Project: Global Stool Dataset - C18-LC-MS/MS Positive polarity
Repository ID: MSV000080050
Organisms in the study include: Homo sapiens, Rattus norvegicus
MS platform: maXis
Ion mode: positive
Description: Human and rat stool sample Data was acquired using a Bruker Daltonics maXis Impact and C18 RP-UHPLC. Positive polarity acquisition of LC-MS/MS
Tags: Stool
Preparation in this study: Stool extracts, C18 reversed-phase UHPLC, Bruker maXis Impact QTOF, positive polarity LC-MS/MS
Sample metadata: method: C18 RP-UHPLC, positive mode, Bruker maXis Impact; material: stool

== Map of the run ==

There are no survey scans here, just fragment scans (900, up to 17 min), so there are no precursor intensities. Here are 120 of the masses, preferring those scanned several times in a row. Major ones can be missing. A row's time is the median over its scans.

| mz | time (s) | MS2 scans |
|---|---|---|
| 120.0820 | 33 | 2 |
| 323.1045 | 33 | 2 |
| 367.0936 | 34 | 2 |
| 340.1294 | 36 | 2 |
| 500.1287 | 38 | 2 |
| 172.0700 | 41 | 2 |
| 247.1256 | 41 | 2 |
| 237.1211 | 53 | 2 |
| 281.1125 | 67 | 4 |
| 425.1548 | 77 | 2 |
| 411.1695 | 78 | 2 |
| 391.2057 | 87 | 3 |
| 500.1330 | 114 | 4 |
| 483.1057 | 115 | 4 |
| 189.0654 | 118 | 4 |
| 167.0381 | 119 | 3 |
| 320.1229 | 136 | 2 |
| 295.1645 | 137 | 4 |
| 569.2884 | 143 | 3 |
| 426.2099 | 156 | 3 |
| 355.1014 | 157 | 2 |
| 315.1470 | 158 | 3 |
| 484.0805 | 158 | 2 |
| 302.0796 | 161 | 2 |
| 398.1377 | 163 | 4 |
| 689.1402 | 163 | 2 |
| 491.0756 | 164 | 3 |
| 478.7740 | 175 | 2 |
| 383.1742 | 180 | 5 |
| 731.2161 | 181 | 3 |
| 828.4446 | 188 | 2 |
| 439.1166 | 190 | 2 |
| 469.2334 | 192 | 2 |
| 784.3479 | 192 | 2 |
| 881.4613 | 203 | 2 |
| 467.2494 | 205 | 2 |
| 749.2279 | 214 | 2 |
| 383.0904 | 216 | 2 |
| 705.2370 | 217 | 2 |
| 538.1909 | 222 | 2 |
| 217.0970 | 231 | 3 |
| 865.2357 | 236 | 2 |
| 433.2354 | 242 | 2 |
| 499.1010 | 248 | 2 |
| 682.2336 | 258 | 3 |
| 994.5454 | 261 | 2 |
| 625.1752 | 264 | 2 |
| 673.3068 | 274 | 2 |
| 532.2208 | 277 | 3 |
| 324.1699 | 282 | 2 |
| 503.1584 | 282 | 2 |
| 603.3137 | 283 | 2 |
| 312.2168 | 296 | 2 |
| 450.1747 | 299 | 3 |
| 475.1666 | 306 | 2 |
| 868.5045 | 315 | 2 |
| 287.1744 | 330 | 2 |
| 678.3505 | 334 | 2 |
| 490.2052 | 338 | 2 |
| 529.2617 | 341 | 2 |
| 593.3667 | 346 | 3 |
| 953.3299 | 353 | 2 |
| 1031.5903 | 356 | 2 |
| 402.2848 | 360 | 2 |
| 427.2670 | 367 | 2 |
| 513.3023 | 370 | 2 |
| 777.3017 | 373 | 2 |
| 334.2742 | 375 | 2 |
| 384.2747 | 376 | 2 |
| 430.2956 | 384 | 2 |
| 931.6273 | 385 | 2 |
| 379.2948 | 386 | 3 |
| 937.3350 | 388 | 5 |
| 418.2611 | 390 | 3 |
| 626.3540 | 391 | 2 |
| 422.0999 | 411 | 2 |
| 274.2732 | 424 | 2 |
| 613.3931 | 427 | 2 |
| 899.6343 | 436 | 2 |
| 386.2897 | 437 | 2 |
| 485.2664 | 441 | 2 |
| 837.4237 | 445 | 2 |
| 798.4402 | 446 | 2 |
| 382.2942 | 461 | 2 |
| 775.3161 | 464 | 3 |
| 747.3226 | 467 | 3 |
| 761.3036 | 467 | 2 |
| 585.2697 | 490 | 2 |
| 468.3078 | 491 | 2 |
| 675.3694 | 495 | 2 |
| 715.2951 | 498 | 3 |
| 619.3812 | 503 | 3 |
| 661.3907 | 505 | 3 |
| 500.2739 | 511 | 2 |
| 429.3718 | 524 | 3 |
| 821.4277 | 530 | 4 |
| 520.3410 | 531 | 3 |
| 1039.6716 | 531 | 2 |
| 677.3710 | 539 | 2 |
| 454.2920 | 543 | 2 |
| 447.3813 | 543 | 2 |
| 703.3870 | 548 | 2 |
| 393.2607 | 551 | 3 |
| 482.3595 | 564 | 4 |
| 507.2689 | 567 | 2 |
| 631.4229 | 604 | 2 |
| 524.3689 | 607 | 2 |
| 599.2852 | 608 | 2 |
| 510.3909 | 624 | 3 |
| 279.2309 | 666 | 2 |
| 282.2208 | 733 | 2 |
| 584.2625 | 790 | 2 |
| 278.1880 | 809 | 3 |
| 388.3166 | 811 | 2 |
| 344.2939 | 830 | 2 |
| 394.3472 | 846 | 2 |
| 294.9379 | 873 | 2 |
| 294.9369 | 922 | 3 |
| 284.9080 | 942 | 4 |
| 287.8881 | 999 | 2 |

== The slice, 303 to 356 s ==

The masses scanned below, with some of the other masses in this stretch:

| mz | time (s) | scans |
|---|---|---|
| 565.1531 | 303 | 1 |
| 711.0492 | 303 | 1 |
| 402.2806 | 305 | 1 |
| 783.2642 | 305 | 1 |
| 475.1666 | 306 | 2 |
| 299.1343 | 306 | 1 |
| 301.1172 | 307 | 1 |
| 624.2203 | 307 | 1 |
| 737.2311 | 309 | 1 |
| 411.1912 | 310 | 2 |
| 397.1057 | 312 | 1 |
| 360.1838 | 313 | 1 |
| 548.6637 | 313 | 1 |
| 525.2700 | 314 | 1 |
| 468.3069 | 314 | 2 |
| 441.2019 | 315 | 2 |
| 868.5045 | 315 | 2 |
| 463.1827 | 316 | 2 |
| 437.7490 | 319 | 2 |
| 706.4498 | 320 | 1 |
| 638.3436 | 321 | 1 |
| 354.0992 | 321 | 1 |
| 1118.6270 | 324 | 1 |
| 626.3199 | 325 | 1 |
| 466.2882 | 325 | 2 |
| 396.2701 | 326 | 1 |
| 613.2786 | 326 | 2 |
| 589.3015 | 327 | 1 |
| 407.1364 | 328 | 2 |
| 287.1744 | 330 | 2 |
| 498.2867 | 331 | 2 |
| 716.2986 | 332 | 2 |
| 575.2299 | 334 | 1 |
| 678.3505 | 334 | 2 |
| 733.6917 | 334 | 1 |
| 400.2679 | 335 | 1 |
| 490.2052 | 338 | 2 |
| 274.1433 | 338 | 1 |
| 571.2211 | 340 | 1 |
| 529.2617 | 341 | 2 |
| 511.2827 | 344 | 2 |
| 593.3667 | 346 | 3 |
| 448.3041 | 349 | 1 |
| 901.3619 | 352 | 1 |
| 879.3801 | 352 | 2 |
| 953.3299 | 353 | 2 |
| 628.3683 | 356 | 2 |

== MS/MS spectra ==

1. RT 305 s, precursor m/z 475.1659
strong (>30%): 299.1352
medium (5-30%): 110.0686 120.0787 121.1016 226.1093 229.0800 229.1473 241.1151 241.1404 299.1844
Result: By mass alone: 121.1016 C9H13+.

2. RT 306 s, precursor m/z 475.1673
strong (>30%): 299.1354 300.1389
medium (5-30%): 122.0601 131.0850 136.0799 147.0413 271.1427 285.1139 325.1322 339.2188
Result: Losses from the precursor: C6H8O6 to 299.1354. By mass alone: 131.0850 C10H11+, 122.0601 C7H8NO+.

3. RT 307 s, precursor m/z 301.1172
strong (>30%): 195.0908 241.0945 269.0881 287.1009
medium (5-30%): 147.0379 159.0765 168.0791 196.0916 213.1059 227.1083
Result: Tentative composition C16H17N2O4+.

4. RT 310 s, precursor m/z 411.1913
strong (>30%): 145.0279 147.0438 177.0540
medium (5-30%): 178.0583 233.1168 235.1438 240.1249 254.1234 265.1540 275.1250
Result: Ion C23H27N2O5+, likely [M+H]+ of C23H26N2O5; structure open. Estimated probability 0.99. Class: Cinnamic acids and derivatives.
Candidates for C23H26N2O5 [M+H]+, with the chance of each: COc1cc(C=CC(=O)NCCCCNC(=O)C=Cc2ccc(O)cc2)ccc1O, p=36% | Coumaroyl feruloylputrescine, COc1cc(C=CC(=O)N(CCCCN)C(=O)C=Cc2ccc(O)cc2)ccc1O, p=12% | something else, p=52%

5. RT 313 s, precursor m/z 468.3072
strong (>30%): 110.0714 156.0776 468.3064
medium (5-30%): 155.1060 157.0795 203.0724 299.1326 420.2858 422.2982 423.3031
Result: Tentative composition C24H42N3O6+. Estimated probability 0.53.

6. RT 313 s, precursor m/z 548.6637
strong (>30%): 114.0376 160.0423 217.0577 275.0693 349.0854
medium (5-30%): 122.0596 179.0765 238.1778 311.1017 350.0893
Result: By mass alone: 122.0596 C7H8NO+.

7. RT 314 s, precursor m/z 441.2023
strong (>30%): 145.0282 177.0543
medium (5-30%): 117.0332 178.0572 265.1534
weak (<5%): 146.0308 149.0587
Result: C24H28N2O6, [M+H]+: Diferuloyl putrescine or an isomer (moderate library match). C(CCNC(=O)C=Cc1ccc(O)c(OC)c1)CNC(=O)C=Cc1ccc(O)c(OC)c1. Belongs to Benzenoids > Phenols.

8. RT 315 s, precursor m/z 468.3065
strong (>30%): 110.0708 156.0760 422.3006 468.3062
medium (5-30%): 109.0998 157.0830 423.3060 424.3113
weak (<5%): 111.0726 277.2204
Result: Ion C24H42N3O6+, likely [M+H]+ of C24H41N3O6; structure open. Estimated probability 0.92.

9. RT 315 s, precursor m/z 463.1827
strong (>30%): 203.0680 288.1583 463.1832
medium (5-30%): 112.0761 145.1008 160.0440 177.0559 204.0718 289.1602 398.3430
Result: Comes out with scan 7, and together they fit one molecule, C24H28N2O6, as [M+H]+ there and [M+Na]+ here. [M+Na]+ of C24H28N2O6, probably Diferuloyl putrescine, COc1cc(C=CC(=O)NCCCCNC(=O)C=Cc2ccc(O)c(OC)c2)ccc1O. Estimated probability 0.74. Class: Cinnamic acids and derivatives. This ion alone may not settle the call.

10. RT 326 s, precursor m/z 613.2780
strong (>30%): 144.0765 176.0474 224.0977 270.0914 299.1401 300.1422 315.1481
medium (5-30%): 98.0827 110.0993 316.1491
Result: No confident match or formula.

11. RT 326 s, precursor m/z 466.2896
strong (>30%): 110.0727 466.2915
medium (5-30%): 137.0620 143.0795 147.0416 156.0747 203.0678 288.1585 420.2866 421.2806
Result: No confident match or formula.

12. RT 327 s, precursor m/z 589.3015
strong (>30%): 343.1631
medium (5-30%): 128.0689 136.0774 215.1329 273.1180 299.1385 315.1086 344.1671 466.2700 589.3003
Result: Tentative composition C33H41N4O6+. Estimated probability 0.63. Class: Tetrapyrroles and derivatives.
Candidates for C33H40N4O6 [M+H]+, with the chance of each: C=CC1=C(C)C(CC2=NC(=Cc3[nH]c(CC4NC(=O)C(C)=C4CC)c(C)c3CCC(=O)O)C(CCC(=O)O)=C2C)NC1=O, p=39% | something else, p=61%

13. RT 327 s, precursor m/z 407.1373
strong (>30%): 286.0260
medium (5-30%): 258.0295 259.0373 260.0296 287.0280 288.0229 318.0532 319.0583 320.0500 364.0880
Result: [M+H]+ of C20H23ClN2O5, probably Amlodipine metabolite M9, CCOC(=O)c1c(COCCN)nc(C)c(C(=O)OC)c1-c1ccccc1Cl. Much of the strong signal is not assigned to this ion.

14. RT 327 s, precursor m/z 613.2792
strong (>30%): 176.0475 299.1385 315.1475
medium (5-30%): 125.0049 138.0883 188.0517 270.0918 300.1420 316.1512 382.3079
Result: Not annotated.

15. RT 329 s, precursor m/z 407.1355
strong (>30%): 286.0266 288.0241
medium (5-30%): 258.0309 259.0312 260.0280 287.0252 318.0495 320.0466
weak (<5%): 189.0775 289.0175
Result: [M+H]+ of C20H23ClN2O5, probably Amlodipine metabolite M9, CCOC(=O)c1c(COCCN)nc(C)c(C(=O)OC)c1-c1ccccc1Cl. Much of the strong signal is not assigned to this ion.

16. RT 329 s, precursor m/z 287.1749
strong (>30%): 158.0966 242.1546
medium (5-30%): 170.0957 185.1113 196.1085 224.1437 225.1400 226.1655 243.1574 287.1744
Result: Ion C17H23N2O2+, likely [M+H]+ of C17H22N2O2; structure open. Estimated probability 0.86.

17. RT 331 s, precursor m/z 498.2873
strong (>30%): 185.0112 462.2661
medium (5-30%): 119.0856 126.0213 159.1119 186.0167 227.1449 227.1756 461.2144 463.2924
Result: Tentative composition C26H44NO6S+.

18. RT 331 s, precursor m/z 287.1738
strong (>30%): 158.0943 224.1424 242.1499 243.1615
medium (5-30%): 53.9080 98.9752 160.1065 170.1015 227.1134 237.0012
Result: The ion is C17H23N2O2+. This scan alone may not settle the call. Much of the strong signal is not assigned to this ion.

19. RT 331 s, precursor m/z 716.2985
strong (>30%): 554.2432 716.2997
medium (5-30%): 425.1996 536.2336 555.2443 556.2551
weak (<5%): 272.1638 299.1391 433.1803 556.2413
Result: Losses from the precursor: C6H10O5 to 554.2432, C6H12O6 to 536.2336.

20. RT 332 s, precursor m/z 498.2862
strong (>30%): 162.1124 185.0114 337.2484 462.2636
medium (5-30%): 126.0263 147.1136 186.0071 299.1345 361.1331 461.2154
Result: Tentative composition C26H44NO6S+. This scan alone may not settle the call.

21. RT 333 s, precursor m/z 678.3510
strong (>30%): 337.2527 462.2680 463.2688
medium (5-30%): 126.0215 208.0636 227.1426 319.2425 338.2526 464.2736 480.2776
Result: Ion C32H56NO12S+, likely [M+H]+ of C32H55NO12S; structure open. Estimated probability 0.93. Class: Steroids and steroid derivatives.
Candidates for C32H55NO12S [M+H]+, with the chance of each: CC(CCC(=O)NCCS(=O)(=O)O)C1CCC2C3C(O)CC4CC(OC5OC(CO)C(O)C(O)C5O)CCC4(C)C3CC(O)C12C, p=43% | something else, p=57%

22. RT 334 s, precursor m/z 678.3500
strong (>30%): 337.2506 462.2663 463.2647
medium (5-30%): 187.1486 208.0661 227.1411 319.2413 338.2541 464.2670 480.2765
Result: Tentatively CC(CCC(=O)NCCS(=O)(=O)O)C1CCC2C3C(O)CC4CC(OC5OC(CO)C(O)C(O)C5O)CCC4(C)C3CC(O)C12C or a related isomer (C32H55NO12S, [M+H]+). Estimated probability 0.52. Class: Steroids and steroid derivatives.
Candidates for C32H55NO12S [M+H]+, with the chance of each: CC(CCC(=O)NCCS(=O)(=O)O)C1CCC2C3C(O)CC4CC(OC5OC(CO)C(O)C(O)C5O)CCC4(C)C3CC(O)C12C, p=43% | something else, p=57%

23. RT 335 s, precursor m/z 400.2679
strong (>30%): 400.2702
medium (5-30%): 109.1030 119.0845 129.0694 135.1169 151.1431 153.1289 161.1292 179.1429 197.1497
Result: Tentative composition C21H38NO6+. This scan alone may not settle the call.

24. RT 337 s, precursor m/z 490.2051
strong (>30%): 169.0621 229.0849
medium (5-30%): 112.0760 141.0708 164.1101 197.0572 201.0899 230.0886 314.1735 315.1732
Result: Ion C25H32NO9+, likely [M+H]+ of C25H31NO9; structure open. This scan alone may not settle the call. Estimated probability 0.79.
Candidates for C25H31NO9 [M+H]+, with the chance of each: COc1cc(C=CC=CC=CC(=O)N2CCCCC2)ccc1OC1OC(C(=O)O)C(O)C(O)C1O (in silico), p=10% | something else, p=90%

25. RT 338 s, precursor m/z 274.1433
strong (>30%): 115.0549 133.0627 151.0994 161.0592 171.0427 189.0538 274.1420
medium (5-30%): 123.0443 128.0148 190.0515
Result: Ion C16H20NO3+, likely [M+H]+ of C16H19NO3; structure open.

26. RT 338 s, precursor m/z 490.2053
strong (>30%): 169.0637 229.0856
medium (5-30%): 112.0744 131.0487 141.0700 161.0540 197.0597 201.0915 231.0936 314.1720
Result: Ion C25H32NO9+, likely [M+H]+ of C25H31NO9; structure open. This scan alone may not settle the call. Estimated probability 0.79.
Candidates for C25H31NO9 [M+H]+, with the chance of each: COc1cc(C=CC=CC=CC(=O)N2CCCCC2)ccc1OC1OC(C(=O)O)C(O)C(O)C1O (in silico), p=10% | something else, p=90%

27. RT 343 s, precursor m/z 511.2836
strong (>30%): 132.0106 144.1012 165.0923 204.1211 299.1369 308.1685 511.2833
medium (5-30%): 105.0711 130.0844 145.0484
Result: Tentative composition C26H43N2O6S+. This scan alone may not settle the call.

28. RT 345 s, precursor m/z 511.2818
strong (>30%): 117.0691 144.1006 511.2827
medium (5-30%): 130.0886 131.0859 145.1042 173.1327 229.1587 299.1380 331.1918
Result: Tentative composition C26H43N2O6S+. This scan alone may not settle the call. Estimated probability 0.73.
Candidates for C26H42N2O6S [M+H]+, with the chance of each: Leukotriene d4 methyl ester, CCCCCC=CCC=CC=CC=CC(SCC(N)C(=O)NCC(=O)O)C(O)CCCC(=O)OC, p=25% | something else, p=75%

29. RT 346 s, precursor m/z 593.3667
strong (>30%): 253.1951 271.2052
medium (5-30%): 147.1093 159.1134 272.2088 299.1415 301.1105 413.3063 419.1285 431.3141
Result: Losses from the precursor: C6H10O5 to 431.3141.

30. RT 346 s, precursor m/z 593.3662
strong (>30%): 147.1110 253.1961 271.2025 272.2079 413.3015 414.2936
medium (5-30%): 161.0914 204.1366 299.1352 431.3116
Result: Losses from the precursor: C6H10O5 to 431.3116, C6H12O6 to 413.3015. By mass alone: 161.0914 C6H13N2O3+.

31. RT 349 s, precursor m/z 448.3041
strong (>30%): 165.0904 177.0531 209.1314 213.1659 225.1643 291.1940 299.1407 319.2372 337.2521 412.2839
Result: Tentatively glycocholic acid, CC(CCC(=O)NCC(=O)O)C1CCC2C3C(O)CC4CC(O)CCC4(C)C3CC(O)C12C or a related isomer (C26H43NO6, [M+H-H2O]+).

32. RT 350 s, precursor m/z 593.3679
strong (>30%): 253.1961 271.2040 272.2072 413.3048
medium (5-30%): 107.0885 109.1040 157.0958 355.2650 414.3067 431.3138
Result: The ion is C33H53O9+. This scan alone may not settle the call. Estimated probability 0.94.
Candidates for C33H52O9 [M+H]+, with the chance of each: CC1C2C(CC3C4CC=C5CC(O)CCC5(C)C4CCC32C)OC12CCC(C)(COC1OC(CO)C(O)C(O)C1O)O2, p=12% | something else, p=88%

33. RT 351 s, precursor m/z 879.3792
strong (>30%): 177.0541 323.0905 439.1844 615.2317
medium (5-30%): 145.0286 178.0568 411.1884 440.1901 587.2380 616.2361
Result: Ion C48H55N4O12+, likely [M+H]+ of C48H54N4O12; structure open. Estimated probability 0.72.

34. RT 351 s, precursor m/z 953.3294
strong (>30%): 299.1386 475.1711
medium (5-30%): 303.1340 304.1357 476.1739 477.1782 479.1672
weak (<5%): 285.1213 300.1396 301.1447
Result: Ion C45H53N4O19+, likely [M+H]+ of C45H52N4O19; structure open. Estimated probability 0.73.

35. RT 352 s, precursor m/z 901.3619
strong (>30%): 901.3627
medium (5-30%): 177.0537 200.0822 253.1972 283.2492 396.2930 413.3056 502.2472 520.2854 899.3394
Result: Elutes with scan 33, and together they fit one molecule, C48H54N4O12, as [M+H]+ there and [M+Na]+ here. The ion is then C48H54N4NaO12+.

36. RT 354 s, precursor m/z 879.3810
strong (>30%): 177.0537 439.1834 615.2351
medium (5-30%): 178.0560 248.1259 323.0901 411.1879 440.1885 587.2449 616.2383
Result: Ion C48H55N4O12+, likely [M+H]+ of C48H54N4O12; structure open. Estimated probability 0.72.

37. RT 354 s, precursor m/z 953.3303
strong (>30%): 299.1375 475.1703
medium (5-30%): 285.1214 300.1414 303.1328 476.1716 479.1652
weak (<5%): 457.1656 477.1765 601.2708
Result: Ion C45H53N4O19+, likely [M+H]+ of C45H52N4O19; structure open. Estimated probability 0.73.

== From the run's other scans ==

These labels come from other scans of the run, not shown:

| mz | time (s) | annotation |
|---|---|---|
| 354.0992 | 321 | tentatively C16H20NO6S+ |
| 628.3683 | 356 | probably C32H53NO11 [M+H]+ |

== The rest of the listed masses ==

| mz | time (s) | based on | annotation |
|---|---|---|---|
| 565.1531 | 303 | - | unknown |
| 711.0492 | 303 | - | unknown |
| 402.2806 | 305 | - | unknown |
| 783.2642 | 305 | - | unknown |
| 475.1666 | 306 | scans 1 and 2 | unknown |
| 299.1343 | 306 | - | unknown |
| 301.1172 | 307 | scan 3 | tentatively C16H17N2O4+ |
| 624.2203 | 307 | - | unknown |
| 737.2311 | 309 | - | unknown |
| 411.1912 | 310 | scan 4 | probably C23H26N2O5 [M+H]+ |
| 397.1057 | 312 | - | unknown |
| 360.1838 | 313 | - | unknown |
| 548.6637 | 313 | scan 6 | unknown |
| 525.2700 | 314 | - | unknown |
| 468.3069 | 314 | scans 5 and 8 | probably C24H41N3O6 [M+H]+ |
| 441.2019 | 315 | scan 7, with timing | probably [M+H]+ of the molecule that gives 463.1827 (likely Diferuloyl putrescine) |
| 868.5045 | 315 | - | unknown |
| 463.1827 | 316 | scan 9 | likely Diferuloyl putrescine, C24H28N2O6 [M+Na]+ |
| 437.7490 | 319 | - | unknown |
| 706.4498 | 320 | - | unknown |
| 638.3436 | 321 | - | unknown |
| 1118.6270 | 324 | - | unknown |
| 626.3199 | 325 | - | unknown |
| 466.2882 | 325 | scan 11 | unknown |
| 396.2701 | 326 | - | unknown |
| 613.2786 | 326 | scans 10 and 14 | unknown |
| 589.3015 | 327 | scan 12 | tentatively C33H41N4O6+ |
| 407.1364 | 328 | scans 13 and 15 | likely Amlodipine metabolite M9, C20H23ClN2O5 [M+H]+ (the spectrum may be mixed) |
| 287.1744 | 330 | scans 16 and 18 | probably C17H22N2O2 [M+H]+ |
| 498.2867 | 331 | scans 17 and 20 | tentatively C26H44NO6S+ |
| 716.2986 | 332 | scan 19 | unknown |
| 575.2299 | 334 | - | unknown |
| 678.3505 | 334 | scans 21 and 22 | tentatively CC(CCC(=O)NCCS(=O)(=O)O)C1CCC2C3C(O)CC4CC(OC5OC(CO)C(O)C(O)C5O)CCC4(C)C3CC(O)C12C or an isomer, C32H55NO12S [M+H]+ |
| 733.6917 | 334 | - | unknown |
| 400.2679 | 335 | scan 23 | tentatively C21H38NO6+ |
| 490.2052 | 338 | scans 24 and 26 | probably C25H31NO9 [M+H]+ |
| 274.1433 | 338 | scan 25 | probably C16H19NO3 [M+H]+ |
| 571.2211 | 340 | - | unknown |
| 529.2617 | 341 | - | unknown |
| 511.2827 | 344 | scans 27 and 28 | tentatively C26H43N2O6S+ |
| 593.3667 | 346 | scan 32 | probably C33H53O9+ |
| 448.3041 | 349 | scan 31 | tentatively glycocholic acid or an isomer, C26H43NO6 [M+H-H2O]+ |
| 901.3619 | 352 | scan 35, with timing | probably [M+Na]+ of the molecule that gives 879.3801 (C48H54N4O12) |
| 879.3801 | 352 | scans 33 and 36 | probably C48H54N4O12 [M+H]+ |
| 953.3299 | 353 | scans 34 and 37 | probably C45H52N4O19 [M+H]+ |

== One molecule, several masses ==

- At 316 s, 2 masses probably come from one molecule, likely Diferuloyl putrescine (C24H28N2O6): 463.1827 [M+Na]+ and 441.2019 [M+H]+.
- At 352 s, 2 masses probably come from one molecule, C48H54N4O12: 879.3801 [M+H]+ and 901.3619 [M+Na]+.